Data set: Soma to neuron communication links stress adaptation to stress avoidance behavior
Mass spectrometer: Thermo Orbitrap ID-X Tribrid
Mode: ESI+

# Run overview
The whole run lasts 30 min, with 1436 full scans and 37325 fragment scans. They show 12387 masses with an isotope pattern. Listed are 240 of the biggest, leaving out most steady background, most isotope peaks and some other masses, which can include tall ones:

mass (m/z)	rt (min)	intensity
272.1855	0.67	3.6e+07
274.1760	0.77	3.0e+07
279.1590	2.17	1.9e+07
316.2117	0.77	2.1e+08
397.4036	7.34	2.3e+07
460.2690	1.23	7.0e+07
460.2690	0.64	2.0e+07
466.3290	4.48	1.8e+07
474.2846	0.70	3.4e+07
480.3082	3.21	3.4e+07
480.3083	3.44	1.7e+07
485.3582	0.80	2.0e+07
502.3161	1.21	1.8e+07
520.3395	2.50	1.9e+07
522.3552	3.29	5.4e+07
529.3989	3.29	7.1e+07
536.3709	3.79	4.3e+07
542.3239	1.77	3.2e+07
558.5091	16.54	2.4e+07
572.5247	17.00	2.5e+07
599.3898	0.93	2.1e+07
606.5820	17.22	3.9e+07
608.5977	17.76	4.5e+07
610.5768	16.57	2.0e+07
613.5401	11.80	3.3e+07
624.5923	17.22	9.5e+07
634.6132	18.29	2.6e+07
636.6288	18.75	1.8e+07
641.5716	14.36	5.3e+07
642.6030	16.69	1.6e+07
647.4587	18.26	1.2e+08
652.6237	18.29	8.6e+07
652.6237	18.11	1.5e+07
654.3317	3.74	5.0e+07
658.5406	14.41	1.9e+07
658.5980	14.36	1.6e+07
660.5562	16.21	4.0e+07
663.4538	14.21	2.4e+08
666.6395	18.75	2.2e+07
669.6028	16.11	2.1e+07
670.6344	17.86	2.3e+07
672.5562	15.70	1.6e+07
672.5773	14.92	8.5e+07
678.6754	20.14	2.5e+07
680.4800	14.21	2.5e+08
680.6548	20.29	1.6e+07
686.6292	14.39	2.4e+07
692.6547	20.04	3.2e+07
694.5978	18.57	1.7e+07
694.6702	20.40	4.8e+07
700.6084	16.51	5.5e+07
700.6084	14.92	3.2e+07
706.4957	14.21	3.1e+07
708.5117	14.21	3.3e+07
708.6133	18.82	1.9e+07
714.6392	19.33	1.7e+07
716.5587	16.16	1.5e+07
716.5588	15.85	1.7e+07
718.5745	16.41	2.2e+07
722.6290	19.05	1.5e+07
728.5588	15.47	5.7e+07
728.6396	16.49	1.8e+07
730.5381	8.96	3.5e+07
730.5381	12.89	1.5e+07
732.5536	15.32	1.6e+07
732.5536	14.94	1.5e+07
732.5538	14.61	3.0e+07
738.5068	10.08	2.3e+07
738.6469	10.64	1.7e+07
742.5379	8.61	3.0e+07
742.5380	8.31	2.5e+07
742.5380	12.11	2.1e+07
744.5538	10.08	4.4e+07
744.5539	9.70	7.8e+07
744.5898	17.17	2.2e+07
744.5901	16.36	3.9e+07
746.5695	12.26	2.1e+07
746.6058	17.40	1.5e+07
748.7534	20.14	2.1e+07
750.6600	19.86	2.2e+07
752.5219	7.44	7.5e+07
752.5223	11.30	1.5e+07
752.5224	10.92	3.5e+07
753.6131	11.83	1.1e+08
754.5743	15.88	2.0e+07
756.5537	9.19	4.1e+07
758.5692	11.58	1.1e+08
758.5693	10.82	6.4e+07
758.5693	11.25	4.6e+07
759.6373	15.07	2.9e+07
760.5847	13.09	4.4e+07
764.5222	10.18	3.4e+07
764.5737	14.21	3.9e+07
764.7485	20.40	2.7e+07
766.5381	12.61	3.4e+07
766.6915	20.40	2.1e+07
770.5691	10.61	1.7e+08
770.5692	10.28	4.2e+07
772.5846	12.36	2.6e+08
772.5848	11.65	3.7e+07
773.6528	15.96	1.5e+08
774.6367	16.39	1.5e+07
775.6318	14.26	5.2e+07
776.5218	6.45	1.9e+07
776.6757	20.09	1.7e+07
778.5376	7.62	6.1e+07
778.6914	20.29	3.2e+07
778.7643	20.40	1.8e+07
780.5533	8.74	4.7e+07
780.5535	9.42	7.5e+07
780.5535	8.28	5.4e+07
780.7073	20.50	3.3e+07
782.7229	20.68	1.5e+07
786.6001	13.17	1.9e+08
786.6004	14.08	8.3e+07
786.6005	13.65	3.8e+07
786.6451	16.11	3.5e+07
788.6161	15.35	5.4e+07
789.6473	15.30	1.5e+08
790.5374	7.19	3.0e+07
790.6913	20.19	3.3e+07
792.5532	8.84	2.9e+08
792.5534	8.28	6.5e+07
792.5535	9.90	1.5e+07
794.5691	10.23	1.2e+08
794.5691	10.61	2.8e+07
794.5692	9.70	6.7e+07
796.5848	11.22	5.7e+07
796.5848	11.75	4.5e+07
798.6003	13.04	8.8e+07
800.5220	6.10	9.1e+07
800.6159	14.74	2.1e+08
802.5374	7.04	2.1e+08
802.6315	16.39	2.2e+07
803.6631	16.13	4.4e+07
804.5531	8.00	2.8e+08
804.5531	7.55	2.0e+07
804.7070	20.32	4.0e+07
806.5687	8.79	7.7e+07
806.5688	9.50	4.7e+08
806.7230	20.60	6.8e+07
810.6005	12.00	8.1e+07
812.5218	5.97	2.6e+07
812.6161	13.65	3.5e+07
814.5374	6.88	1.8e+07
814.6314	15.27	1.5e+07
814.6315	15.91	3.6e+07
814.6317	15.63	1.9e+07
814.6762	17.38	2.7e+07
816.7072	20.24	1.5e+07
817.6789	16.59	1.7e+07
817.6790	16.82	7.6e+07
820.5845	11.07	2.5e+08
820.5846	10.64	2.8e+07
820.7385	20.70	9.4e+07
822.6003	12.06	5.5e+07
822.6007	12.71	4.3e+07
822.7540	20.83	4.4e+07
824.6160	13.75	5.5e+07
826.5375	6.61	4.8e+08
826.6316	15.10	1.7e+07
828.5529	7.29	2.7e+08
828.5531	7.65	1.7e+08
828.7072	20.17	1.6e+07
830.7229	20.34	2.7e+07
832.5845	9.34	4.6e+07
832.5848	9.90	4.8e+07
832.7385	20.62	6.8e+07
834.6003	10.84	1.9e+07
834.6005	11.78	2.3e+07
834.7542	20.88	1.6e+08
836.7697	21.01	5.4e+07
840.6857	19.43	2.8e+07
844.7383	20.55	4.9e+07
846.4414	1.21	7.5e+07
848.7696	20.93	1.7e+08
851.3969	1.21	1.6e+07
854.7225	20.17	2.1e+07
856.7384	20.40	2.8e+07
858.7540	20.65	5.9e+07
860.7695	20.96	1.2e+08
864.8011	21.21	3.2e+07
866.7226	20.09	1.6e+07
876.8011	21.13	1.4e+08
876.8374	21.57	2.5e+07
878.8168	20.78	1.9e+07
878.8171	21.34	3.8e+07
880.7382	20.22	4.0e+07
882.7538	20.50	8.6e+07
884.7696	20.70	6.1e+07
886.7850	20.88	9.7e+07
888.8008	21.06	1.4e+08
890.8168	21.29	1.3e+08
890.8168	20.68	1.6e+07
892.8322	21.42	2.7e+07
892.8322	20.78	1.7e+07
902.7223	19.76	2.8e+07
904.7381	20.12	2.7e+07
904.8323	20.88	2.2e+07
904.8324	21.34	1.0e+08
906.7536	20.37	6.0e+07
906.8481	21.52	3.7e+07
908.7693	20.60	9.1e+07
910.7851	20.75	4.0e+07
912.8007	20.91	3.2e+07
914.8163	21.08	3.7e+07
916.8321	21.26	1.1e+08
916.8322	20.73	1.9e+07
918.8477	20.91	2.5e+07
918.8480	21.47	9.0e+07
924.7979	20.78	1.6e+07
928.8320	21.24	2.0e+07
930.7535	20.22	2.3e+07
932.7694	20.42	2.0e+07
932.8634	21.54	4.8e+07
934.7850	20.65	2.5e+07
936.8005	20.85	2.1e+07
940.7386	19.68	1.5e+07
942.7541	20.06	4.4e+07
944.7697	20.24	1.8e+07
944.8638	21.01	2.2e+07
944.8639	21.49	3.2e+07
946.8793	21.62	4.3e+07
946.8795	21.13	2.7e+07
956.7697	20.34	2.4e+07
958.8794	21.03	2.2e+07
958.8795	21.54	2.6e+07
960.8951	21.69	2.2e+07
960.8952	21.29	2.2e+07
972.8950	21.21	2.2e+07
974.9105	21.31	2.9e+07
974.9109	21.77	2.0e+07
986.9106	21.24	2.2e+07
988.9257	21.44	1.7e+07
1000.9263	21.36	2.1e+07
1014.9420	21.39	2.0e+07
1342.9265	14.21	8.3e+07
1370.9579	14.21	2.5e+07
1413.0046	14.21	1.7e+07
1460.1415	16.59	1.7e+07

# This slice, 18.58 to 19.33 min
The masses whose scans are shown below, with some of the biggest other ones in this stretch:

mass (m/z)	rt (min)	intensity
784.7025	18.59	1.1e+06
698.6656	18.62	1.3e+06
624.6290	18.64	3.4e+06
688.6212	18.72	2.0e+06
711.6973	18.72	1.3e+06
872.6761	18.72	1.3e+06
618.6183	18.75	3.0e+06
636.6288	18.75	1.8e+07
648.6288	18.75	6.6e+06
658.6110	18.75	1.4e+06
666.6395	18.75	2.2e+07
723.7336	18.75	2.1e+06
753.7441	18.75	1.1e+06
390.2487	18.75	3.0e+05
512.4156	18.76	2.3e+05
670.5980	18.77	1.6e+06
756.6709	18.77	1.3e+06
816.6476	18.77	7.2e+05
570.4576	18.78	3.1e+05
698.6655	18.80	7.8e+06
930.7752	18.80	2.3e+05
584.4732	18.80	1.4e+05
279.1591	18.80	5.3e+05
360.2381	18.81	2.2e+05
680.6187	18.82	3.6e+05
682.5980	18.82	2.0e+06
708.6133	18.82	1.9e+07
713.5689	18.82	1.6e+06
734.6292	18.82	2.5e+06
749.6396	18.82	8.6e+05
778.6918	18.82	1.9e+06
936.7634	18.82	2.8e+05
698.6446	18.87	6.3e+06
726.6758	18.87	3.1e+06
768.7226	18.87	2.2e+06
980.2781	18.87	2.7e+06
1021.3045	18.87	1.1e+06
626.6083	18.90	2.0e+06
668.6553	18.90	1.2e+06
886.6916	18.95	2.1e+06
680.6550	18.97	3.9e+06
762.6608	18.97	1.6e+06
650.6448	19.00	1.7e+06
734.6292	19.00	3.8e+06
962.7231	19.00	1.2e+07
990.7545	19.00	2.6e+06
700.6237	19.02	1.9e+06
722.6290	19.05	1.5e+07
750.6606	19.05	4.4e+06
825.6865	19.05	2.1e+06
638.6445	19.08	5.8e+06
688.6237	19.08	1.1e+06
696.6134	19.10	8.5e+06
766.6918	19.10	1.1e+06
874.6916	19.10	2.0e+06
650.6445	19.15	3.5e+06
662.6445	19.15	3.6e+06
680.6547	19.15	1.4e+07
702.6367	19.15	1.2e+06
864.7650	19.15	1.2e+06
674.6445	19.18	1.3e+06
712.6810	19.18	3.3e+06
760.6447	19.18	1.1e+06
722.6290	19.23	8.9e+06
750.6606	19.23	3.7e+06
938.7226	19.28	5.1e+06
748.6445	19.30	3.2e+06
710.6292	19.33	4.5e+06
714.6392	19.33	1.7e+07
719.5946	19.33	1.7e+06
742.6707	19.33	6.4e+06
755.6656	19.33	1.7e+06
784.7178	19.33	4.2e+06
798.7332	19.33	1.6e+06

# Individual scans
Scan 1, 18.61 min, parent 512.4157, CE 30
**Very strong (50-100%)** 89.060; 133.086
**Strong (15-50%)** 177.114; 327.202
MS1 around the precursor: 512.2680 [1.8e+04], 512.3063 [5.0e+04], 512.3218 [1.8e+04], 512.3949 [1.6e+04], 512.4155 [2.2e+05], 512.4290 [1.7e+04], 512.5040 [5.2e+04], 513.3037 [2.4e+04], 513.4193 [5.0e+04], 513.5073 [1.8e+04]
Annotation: The ion is C26H58NO8+. (p = 0.99). Likely class: Organooxygen compounds.
Peak formulas, by exact mass:
- 89.060 = C4H9O2+
- 133.086 = C6H13O3+
- 177.114 = C11H15NO+•
- 327.202 = C14H31O8+

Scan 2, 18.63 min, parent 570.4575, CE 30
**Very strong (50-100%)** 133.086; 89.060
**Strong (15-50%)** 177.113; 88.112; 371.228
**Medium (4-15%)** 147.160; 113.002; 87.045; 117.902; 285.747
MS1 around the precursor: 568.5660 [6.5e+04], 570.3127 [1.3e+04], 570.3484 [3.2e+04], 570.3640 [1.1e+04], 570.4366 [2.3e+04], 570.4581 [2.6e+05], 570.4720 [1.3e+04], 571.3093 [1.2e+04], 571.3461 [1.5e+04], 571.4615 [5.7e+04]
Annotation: The ion is C29H64NO9+. (p = 0.97). Likely class: Organooxygen compounds.
Peak formulas, by exact mass:
- 87.045 = C4H7O2+
- 89.060 = C4H9O2+
- 133.086 = C6H13O3+

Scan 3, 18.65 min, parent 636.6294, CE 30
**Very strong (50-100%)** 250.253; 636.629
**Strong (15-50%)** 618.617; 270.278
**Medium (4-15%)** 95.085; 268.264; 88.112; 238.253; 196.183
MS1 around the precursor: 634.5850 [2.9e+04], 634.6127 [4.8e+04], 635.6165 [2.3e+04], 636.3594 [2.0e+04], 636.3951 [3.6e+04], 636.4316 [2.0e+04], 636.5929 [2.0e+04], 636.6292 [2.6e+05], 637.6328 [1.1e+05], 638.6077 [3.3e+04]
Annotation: The ion is C41H82NO3+. (p = 1.00). Likely class: Sphingolipids.
Peak formulas, by exact mass:
- 88.112 = C5H14N+
- 95.085 = C7H11+
- 238.253 = C16H32N+
- 250.253 = C17H32N+
- 268.264 = C17H34NO+
- 270.278 = C17H36NO+
- 618.617 = C41H80NO2+
- 636.629 = precursor

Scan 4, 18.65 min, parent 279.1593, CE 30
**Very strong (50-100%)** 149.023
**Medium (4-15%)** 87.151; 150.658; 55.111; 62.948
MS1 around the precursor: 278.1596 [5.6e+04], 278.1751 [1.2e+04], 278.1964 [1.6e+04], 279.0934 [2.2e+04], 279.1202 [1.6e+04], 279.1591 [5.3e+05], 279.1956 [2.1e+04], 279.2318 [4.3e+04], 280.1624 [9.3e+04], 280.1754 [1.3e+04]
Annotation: Likely formula C16H22O4 ([M+H]+, ion C16H23O4+). (p = 0.78). Likely class: Benzene and substituted derivatives. This scan alone may not settle the call.
Peak formulas, by exact mass:
- 149.023 = C8H5O3+
Chance of each structure for C16H22O4 [M+H]+:
- Dibutyl phthalate, CCCCOC(=O)c1ccccc1C(=O)OCCCC, p=29%
- Diisobutyl phthalate, CC(C)COC(=O)c1ccccc1C(=O)OCC(C)C, p=13%
- Octyl hydrogen phthalate, CCCCCCCCOC(=O)c1ccccc1C(=O)O, p=3%
- not listed, p=55%

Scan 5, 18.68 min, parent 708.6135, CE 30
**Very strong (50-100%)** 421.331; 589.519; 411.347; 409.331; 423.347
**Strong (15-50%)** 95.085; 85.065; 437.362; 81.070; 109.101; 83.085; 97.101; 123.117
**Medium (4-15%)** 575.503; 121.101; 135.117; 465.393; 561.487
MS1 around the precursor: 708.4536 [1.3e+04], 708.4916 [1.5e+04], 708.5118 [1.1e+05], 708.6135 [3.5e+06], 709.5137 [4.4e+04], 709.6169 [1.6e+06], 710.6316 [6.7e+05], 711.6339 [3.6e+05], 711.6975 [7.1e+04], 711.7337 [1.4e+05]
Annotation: Lipid: TG 40:2 (C43H78O6, [M+NH4]+).
Peak formulas, by exact mass:
- 81.070 = C6H9+
- 83.085 = C6H11+
- 85.065 = C5H9O+
- 95.085 = C7H11+
- 97.101 = C7H13+
- 109.101 = C8H13+
- 121.101 = C9H13+
- 123.117 = C9H15+
- 135.117 = C10H15+
- 409.331 = C25H45O4+
- 411.347 = C25H47O4+
- 421.331 = C26H45O4+
- 423.347 = C26H47O4+
- 437.362 = C27H49O4+
- 465.393 = C29H53O4+
- 561.487 = C36H65O4+
- 575.503 = C37H67O4+
- 589.519 = C38H69O4+

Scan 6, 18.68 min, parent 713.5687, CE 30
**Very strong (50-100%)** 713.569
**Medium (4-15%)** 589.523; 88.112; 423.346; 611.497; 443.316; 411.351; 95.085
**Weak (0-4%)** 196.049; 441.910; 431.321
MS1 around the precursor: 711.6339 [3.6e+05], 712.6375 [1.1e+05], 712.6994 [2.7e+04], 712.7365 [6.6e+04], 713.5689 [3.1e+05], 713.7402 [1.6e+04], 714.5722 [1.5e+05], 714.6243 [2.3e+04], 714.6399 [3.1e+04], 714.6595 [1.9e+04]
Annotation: Elutes with scan 5, and the two masses fit one molecule, C43H78O6, as [M+NH4]+ there and [M+Na]+ here. So this ion is probably C43H78NaO6+.

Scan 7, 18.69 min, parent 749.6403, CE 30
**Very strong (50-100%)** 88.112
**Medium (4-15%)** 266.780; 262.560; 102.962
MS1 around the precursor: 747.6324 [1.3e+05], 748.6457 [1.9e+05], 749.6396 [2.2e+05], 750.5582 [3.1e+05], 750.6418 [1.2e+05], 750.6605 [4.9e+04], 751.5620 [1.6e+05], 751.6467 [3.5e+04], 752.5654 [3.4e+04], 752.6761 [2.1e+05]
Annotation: Best ion formula, uncertain: C45H85N2O6+. This ion alone may not settle the call. (p = 0.73).
Peak formulas, by exact mass:
- 88.112 = C5H14N+

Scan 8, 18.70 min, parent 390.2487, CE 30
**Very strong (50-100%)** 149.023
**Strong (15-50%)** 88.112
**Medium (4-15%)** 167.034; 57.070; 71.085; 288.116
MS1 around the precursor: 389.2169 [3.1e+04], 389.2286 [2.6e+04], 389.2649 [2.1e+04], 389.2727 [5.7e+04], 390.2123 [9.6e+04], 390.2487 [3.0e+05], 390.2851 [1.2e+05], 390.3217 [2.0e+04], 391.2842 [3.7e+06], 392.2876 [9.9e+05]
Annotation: Best ion formula, uncertain: C19H36NO7+. This ion alone may not settle the call. (p = 0.74).
Peak formulas, by exact mass:
- 57.070 = C4H9+
- 71.085 = C5H11+
- 88.112 = C5H14N+
- 149.023 = C8H5O3+
- 167.034 = C8H7O4+

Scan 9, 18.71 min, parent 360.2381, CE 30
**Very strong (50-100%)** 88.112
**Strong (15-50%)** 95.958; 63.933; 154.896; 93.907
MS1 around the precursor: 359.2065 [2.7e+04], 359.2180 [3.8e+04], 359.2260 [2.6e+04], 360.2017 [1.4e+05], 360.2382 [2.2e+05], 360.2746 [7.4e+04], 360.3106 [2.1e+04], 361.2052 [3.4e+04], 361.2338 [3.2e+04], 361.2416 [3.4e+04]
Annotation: Best ion formula, uncertain: C18H34NO6+. This scan alone may not settle the call. (p = 0.87) The spectrum may be mixed.
Peak formulas, by exact mass:
- 88.112 = C5H14N+

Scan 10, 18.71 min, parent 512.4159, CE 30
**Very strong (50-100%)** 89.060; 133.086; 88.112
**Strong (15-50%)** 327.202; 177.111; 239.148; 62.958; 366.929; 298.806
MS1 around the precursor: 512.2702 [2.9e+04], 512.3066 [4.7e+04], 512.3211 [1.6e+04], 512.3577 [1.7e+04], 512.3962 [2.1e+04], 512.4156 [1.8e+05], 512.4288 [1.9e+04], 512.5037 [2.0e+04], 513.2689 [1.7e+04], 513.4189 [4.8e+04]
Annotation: The ion is C26H58NO8+. (p = 0.99). Likely class: Organooxygen compounds.
Peak formulas, by exact mass:
- 89.060 = C4H9O2+
- 133.086 = C6H13O3+
- 177.111 = C8H17O4+
- 239.148 = C10H23O6+

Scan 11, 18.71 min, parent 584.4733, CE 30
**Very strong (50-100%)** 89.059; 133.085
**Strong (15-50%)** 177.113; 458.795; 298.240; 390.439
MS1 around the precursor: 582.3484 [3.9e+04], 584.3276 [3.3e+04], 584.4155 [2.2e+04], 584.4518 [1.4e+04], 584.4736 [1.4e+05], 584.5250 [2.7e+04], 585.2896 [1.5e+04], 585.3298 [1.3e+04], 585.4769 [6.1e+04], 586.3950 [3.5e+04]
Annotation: Tentatively CCCCCCCCCCCCCCOCCOCCOCCOCCOCCOCCOCCOCCO or a related isomer (C30H62O9, [M+NH4]+). (p = 0.58). Likely class: Organooxygen compounds.
Peak formulas, by exact mass:
- 89.059 = C4H9O2+
- 133.085 = C6H13O3+

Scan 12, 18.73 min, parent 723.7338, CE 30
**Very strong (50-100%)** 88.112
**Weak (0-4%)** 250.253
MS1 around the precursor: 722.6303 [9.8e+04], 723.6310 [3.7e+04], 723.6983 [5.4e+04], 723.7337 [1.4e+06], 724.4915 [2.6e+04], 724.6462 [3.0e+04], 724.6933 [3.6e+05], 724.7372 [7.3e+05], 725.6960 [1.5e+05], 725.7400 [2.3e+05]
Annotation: Tentative formulas, best first: C46H95N2O3+, score 0.72. Top candidate: [M+H]+ of C46H94N2O3. Fragments with one fitting formula: 88.112 C5H14N+.

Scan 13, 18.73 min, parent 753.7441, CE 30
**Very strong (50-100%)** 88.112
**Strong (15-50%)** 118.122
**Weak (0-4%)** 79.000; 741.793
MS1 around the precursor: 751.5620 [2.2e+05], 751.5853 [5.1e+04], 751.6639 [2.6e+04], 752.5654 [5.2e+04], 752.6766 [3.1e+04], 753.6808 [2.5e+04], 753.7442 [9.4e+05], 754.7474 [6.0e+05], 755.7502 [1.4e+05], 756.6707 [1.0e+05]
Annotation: Tentative formulas, best first: C47H97N2O4+, score 0.43. Fragments with one fitting formula: 118.122 C6H16NO+, 88.112 C5H14N+.

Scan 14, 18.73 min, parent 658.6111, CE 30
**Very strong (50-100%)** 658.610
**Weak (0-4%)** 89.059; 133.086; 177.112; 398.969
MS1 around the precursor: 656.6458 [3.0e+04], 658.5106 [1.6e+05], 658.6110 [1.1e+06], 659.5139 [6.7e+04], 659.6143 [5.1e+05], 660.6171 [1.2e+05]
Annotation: Appears at about the same time as scan 3, and together they fit one molecule, C41H81NO3, as [M+H]+ there and [M+Na]+ here. A weak lead: Cer 41:1;O2, C41H81NO3, [M+Na]+. (p = 0.58)

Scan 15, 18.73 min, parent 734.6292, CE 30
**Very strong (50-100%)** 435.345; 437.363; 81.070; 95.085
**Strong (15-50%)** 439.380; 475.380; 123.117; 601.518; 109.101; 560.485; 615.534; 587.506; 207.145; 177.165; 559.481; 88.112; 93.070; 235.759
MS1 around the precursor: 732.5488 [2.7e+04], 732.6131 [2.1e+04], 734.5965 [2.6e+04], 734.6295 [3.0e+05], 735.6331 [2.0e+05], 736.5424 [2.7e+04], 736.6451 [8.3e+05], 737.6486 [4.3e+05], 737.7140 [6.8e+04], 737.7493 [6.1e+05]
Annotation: The ion is C45H84NO6+. (p = 1.00). Likely class: Glycerolipids.
Peak formulas, by exact mass:
- 81.070 = C6H9+
- 93.070 = C7H9+
- 95.085 = C7H11+
- 109.101 = C8H13+
- 123.117 = C9H15+
- 435.345 = C27H47O4+
- 601.518 = C39H69O4+
- 615.534 = C40H71O4+

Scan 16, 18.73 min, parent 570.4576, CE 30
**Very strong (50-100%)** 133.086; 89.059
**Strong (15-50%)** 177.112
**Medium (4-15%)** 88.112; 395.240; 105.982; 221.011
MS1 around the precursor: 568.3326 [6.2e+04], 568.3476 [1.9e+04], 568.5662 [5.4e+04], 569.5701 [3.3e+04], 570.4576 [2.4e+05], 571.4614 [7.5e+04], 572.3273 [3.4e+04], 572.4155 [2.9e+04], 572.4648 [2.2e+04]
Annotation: Likely formula C29H60O9 ([M+NH4]+, ion C29H64NO9+). (p = 0.93). Likely class: Organooxygen compounds.
Peak formulas, by exact mass:
- 89.059 = C4H9O2+
- 133.086 = C6H13O3+
- 177.112 = C8H17O4+
Chance of each structure for C29H60O9 [M+NH4]+:
- CCCCCCCCCCCC(C)OCCOCCOCCOCCOCCOCCOCCOCCO, p=26%
- CCCCCCCCCCCCCOCCOCCOCCOCCOCCOCCOCCOCCO, p=14%
- CCCCCCCCCCC(CC)OCCOCCOCCOCCOCCOCCOCCOCCO (in silico), p=4%
- CCCCCCC(CCCCCC)OCCOCCOCCOCCOCCOCCOCCOCCO (in silico), p=3%
- not listed, p=53%

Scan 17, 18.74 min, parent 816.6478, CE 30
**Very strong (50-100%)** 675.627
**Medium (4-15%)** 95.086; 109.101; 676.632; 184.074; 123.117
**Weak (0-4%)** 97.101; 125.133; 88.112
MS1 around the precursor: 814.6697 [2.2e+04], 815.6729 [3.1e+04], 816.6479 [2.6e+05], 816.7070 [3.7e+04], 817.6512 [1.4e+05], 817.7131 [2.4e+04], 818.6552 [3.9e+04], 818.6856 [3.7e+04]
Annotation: The ion is C46H91NO8P+. (p = 0.99). Likely class: Glycerophospholipids.
Peak formulas, by exact mass:
- 95.086 = C7H11+
- 109.101 = C8H13+
- 123.117 = C9H15+
- 184.074 = C5H15NO4P+
- 675.627 = C44H83O4+

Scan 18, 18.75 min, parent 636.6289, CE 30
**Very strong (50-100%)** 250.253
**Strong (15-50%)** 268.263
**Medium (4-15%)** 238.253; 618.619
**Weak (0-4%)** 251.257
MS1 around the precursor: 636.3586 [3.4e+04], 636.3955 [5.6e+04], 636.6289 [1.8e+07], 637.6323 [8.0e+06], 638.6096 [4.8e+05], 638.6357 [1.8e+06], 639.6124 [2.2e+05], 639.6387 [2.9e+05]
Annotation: Appears at about the same time as scan 14, and together they fit one molecule, C41H81NO3, as [M+Na]+ there and [M+H]+ here. The ion is then C41H82NO3+.
Peak formulas, by exact mass:
- 238.253 = C16H32N+
- 250.253 = C17H32N+
- 268.263 = C17H34NO+
- 618.619 = C41H80NO2+

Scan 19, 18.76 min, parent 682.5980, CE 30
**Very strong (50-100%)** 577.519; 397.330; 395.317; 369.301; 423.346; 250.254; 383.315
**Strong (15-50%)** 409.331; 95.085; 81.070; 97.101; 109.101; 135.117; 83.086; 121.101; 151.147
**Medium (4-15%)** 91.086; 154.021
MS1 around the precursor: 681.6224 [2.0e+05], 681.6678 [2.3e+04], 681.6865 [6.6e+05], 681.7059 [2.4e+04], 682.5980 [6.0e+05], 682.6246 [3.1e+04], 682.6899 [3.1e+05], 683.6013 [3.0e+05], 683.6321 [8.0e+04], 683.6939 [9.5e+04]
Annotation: Best ion formula, uncertain: C41H80NO6+.
Peak formulas, by exact mass:
- 81.070 = C6H9+
- 83.086 = C6H11+
- 95.085 = C7H11+
- 97.101 = C7H13+
- 109.101 = C8H13+
- 121.101 = C9H13+
- 135.117 = C10H15+
- 383.315 = C23H43O4+
- 397.330 = C24H45O4+
- 409.331 = C25H45O4+
- 423.346 = C26H47O4+
- 577.519 = C37H69O4+

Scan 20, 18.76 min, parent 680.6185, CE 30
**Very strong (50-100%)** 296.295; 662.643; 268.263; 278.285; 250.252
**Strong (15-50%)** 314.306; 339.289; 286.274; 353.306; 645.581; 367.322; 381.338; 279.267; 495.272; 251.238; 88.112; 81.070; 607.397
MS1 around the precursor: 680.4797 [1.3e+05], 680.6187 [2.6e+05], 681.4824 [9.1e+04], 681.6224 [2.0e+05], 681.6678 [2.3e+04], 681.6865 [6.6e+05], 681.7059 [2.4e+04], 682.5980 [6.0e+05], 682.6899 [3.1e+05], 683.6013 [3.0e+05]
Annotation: The ion is C42H82NO5+. (p = 0.99). Likely class: Glycerolipids.
Peak formulas, by exact mass:
- 81.070 = C6H9+
- 250.252 = C17H32N+
- 268.263 = C17H34NO+
- 279.267 = C19H35O+
- 286.274 = C17H36NO2+
- 296.295 = C19H38NO+
- 339.289 = C21H39O3+
- 353.306 = C25H39N+•
- 367.322 = C26H41N+•
- 645.581 = C42H77O4+

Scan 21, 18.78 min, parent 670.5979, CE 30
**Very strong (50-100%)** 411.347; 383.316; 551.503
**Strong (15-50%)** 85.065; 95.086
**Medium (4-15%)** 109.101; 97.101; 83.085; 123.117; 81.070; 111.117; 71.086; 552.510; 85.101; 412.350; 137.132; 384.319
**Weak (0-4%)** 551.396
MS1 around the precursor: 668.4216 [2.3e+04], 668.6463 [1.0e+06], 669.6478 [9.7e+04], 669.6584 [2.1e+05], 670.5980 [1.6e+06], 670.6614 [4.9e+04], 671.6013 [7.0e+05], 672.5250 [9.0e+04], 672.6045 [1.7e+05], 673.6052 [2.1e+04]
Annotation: Best ion formula, uncertain: C40H80NO6+.
Peak formulas, by exact mass:
- 71.086 = C5H11+
- 81.070 = C6H9+
- 83.085 = C6H11+
- 85.065 = C5H9O+
- 85.101 = C6H13+
- 95.086 = C7H11+
- 97.101 = C7H13+
- 109.101 = C8H13+
- 111.117 = C8H15+
- 123.117 = C9H15+
- 137.132 = C10H17+
- 383.316 = C23H43O4+
- 411.347 = C25H47O4+
- 551.503 = C35H67O4+

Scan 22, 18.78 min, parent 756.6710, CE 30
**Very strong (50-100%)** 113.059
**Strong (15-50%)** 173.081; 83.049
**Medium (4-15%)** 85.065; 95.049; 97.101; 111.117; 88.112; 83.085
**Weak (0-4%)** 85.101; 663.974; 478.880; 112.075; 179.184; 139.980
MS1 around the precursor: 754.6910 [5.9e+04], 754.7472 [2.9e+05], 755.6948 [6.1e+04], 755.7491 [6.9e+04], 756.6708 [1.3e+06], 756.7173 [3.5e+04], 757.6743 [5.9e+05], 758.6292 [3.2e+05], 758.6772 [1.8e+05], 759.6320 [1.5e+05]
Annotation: Best ion formula, uncertain: C45H90NO7+. (p = 0.71).
Peak formulas, by exact mass:
- 83.049 = C5H7O+
- 83.085 = C6H11+
- 85.065 = C5H9O+
- 95.049 = C6H7O+
- 97.101 = C7H13+
- 111.117 = C8H15+
- 113.059 = C6H9O2+
- 173.081 = C8H13O4+

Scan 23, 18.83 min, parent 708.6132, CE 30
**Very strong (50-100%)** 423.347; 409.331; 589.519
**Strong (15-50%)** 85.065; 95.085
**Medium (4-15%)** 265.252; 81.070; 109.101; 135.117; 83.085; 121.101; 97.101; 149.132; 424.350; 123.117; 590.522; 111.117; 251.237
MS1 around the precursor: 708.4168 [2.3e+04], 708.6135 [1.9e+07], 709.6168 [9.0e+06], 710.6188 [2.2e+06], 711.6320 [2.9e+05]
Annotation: Best ion formula, uncertain: C43H82NO6+.
Peak formulas, by exact mass:
- 81.070 = C6H9+
- 83.085 = C6H11+
- 85.065 = C5H9O+
- 95.085 = C7H11+
- 97.101 = C7H13+
- 109.101 = C8H13+
- 111.117 = C8H15+
- 121.101 = C9H13+
- 123.117 = C9H15+
- 135.117 = C10H15+
- 149.132 = C11H17+
- 251.237 = C17H31O+
- 265.252 = C18H33O+
- 409.331 = C25H45O4+
- 423.347 = C26H47O4+
- 589.519 = C38H69O4+

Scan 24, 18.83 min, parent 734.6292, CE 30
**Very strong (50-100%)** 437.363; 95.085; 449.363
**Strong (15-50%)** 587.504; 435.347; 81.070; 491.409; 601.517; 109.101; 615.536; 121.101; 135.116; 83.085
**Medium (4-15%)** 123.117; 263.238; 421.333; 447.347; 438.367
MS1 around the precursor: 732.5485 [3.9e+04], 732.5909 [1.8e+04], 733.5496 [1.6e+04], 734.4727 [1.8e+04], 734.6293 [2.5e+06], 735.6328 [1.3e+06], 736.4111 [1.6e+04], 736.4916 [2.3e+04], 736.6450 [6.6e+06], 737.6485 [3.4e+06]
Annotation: Level 3: TG 42:3 | C45H80O6 | [M+NH4]+. Only the total of carbons and double bonds is known.
Peak formulas, by exact mass:
- 81.070 = C6H9+
- 83.085 = C6H11+
- 95.085 = C7H11+
- 109.101 = C8H13+
- 121.101 = C9H13+
- 123.117 = C9H15+
- 135.116 = C10H15+
- 435.347 = C27H47O4+
- 437.363 = C27H49O4+
- 447.347 = C28H47O4+
- 449.363 = C28H49O4+
- 491.409 = C31H55O4+
- 587.504 = C38H67O4+
- 601.517 = C39H69O4+
- 615.536 = C43H69NO+•

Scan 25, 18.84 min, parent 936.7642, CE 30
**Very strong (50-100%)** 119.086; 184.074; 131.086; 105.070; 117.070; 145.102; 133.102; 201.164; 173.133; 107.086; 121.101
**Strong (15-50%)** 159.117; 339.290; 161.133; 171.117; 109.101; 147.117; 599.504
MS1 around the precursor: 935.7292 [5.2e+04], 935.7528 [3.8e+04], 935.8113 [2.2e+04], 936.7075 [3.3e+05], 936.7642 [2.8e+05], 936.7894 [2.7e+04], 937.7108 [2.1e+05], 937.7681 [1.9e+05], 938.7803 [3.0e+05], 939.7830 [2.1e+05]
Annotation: Fragments with one fitting formula: 171.117 C13H15+, 147.117 C11H15+, 131.086 C10H11+, 119.086 C9H11+, 117.070 C9H9+, 109.101 C8H13+, 107.086 C8H11+, 105.070 C8H9+. The spectrum may be mixed.

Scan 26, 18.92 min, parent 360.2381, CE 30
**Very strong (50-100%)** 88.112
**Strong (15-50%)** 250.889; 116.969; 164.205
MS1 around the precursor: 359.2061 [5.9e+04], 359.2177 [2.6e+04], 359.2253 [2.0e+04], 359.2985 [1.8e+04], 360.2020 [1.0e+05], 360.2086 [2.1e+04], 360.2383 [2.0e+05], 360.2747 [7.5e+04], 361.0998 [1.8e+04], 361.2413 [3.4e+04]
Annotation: Best ion formula, uncertain: C18H34NO6+. This scan alone may not settle the call. (p = 0.84) The spectrum may be mixed.
Peak formulas, by exact mass:
- 88.112 = C5H14N+

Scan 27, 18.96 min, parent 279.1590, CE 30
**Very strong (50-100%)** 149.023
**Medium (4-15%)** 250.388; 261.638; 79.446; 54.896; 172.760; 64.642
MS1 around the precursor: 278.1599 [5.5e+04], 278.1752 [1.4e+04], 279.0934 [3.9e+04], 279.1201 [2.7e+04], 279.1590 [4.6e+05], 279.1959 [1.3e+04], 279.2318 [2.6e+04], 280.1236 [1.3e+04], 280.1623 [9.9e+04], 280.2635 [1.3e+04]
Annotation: The ion is C16H23O4+. This scan alone may not settle the call. (p = 0.97).
Peak formulas, by exact mass:
- 149.023 = C8H5O3+
Chance of each structure for C16H22O4 [M+H]+:
- Dibutyl phthalate, CCCCOC(=O)c1ccccc1C(=O)OCCCC, p=23%
- Octyl hydrogen phthalate, CCCCCCCCOC(=O)c1ccccc1C(=O)O, p=5%
- Diisobutyl phthalate, CC(C)COC(=O)c1ccccc1C(=O)OCC(C)C, p=4%
- not listed, p=68%

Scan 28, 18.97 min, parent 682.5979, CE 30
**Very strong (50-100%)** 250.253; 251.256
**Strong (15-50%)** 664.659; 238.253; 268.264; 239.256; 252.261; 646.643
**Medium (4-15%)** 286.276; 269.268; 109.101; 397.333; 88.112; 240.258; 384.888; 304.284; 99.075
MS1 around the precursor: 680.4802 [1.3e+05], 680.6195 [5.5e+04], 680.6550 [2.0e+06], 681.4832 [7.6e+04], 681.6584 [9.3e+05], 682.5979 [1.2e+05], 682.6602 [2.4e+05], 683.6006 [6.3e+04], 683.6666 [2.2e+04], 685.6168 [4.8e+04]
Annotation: The ion is C41H80NO6+. This scan alone may not settle the call. Much of the strong signal is not assigned to this ion. The spectrum may be mixed.

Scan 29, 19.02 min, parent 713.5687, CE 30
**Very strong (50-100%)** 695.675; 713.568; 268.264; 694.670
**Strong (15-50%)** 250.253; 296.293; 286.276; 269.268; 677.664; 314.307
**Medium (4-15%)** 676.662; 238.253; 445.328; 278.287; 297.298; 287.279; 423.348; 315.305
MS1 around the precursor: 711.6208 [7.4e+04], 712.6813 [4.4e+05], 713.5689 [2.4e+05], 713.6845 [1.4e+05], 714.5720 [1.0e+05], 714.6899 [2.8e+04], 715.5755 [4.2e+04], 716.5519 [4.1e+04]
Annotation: This mass peaks at the same time as that of scan 5, and together they fit one molecule, C43H78O6, as [M+NH4]+ there and [M+Na]+ here. The ion is then C43H78NaO6+.

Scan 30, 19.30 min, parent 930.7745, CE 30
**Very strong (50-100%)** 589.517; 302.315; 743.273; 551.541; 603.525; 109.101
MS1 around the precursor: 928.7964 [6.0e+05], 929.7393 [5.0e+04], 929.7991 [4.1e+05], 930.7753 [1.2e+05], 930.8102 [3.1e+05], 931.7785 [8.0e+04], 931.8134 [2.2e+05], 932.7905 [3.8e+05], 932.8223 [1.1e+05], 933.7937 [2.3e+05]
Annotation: A weak lead: HexCer 51:4;O3, C57H105NO9, [M+H-H2O]+. This scan alone may not settle the call. (p = 0.67) The spectrum may be mixed.
Peak formulas, by exact mass:
- 109.101 = C8H13+
- 551.541 = C39H69N+•
- 589.517 = C38H69O4+

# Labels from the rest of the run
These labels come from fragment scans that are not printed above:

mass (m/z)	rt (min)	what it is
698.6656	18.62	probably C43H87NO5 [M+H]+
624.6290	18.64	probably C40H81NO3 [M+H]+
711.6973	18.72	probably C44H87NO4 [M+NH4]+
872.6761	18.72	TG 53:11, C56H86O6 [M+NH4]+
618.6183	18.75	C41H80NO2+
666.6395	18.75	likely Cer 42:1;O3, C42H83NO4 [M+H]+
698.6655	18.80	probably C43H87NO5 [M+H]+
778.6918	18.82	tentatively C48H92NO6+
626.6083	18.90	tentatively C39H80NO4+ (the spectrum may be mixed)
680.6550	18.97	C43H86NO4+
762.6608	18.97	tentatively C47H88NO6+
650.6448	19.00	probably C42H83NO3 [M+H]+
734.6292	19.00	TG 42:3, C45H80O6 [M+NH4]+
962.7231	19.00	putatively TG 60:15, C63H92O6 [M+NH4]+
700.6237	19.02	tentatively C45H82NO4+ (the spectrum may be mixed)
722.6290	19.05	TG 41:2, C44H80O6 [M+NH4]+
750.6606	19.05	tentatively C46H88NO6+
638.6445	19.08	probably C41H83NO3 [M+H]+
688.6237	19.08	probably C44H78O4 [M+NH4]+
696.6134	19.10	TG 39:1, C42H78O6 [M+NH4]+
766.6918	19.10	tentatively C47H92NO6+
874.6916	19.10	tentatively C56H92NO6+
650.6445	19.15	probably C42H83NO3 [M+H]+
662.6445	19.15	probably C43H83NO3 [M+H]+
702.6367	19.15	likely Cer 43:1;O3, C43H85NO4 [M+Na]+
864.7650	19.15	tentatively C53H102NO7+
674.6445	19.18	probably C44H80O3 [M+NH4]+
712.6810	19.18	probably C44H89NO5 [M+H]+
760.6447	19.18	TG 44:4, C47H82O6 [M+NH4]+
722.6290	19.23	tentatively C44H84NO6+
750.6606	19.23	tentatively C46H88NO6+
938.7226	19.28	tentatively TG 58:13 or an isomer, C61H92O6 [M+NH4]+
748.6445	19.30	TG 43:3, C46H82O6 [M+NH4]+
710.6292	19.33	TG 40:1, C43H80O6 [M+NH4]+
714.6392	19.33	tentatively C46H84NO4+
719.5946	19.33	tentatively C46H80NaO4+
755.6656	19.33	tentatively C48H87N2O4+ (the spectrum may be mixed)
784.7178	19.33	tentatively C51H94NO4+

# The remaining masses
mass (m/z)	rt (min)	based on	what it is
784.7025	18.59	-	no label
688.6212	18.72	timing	probably [M+Na]+ of the molecule that gives 666.6395 (likely Cer 42:1;O3)
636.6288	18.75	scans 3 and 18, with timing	probably [M+H]+ of the molecule that gives 658.6110 (tentatively Cer 41:1;O2)
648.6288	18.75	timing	probably [M+H-H2O]+ of the molecule that gives 666.6395 (likely Cer 42:1;O3)
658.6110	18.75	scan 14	tentatively Cer 41:1;O2, C41H81NO3 [M+Na]+
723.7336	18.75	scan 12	no label
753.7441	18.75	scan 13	no label
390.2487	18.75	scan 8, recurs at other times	tentatively C19H36NO7+ (perhaps background, or a peak's tail)
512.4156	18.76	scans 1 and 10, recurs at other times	C26H58NO8+ (perhaps background, or a peak's tail)
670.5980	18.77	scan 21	tentatively C40H80NO6+
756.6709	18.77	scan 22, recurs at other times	tentatively C45H90NO7+ (perhaps background, or a peak's tail)
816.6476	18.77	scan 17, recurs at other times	C46H91NO8P+ (perhaps background, or a peak's tail)
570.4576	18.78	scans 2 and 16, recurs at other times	probably C29H60O9 [M+NH4]+ (perhaps background, or a peak's tail)
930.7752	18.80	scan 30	tentatively HexCer 51:4;O3, C57H105NO9 [M+H-H2O]+ (the spectrum may be mixed)
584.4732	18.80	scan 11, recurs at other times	tentatively CCCCCCCCCCCCCCOCCOCCOCCOCCOCCOCCOCCOCCO or an isomer, C30H62O9 [M+NH4]+, usually a lab contaminant (perhaps background, or a peak's tail)
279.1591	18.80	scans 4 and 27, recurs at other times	probably C16H22O4 [M+H]+ (perhaps background, or a peak's tail)
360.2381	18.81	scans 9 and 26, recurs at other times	tentatively C18H34NO6+ (the spectrum may be mixed) (perhaps background, or a peak's tail)
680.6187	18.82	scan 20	C42H82NO5+
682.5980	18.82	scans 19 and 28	tentatively C41H80NO6+
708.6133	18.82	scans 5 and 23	TG 40:2, C43H78O6 [M+NH4]+
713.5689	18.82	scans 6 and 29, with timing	probably [M+Na]+ of the molecule that gives 708.6133 (TG 40:2)
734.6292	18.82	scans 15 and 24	TG 42:3, C45H80O6 [M+NH4]+
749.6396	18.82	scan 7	tentatively C45H85N2O6+
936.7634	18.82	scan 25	no label
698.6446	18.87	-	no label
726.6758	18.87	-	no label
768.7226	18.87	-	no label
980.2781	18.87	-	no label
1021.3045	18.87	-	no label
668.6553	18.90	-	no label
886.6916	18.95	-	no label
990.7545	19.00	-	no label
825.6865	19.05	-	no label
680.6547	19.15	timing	probably [M+H]+ of the molecule that gives 702.6367 (likely Cer 43:1;O3)
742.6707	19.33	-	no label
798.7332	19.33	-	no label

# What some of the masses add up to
- At 18.75 min, 3 masses probably come from one molecule, likely Cer 42:1;O3 (C42H83NO4): 666.6395 [M+H]+, 688.6212 [M+Na]+ and 648.6288 [M+H-H2O]+.
- At 18.75 min, 2 masses probably come from one molecule, tentatively Cer 41:1;O2 (C41H81NO3): 658.6110 [M+Na]+ and 636.6288 [M+H]+.
- At 18.82 min, 2 masses probably come from one molecule, TG 40:2 (C43H78O6): 708.6133 [M+NH4]+ and 713.5689 [M+Na]+.
- At 19.15 min, 2 masses probably come from one molecule, likely Cer 43:1;O3 (C43H85NO4): 702.6367 [M+Na]+ and 680.6547 [M+H]+.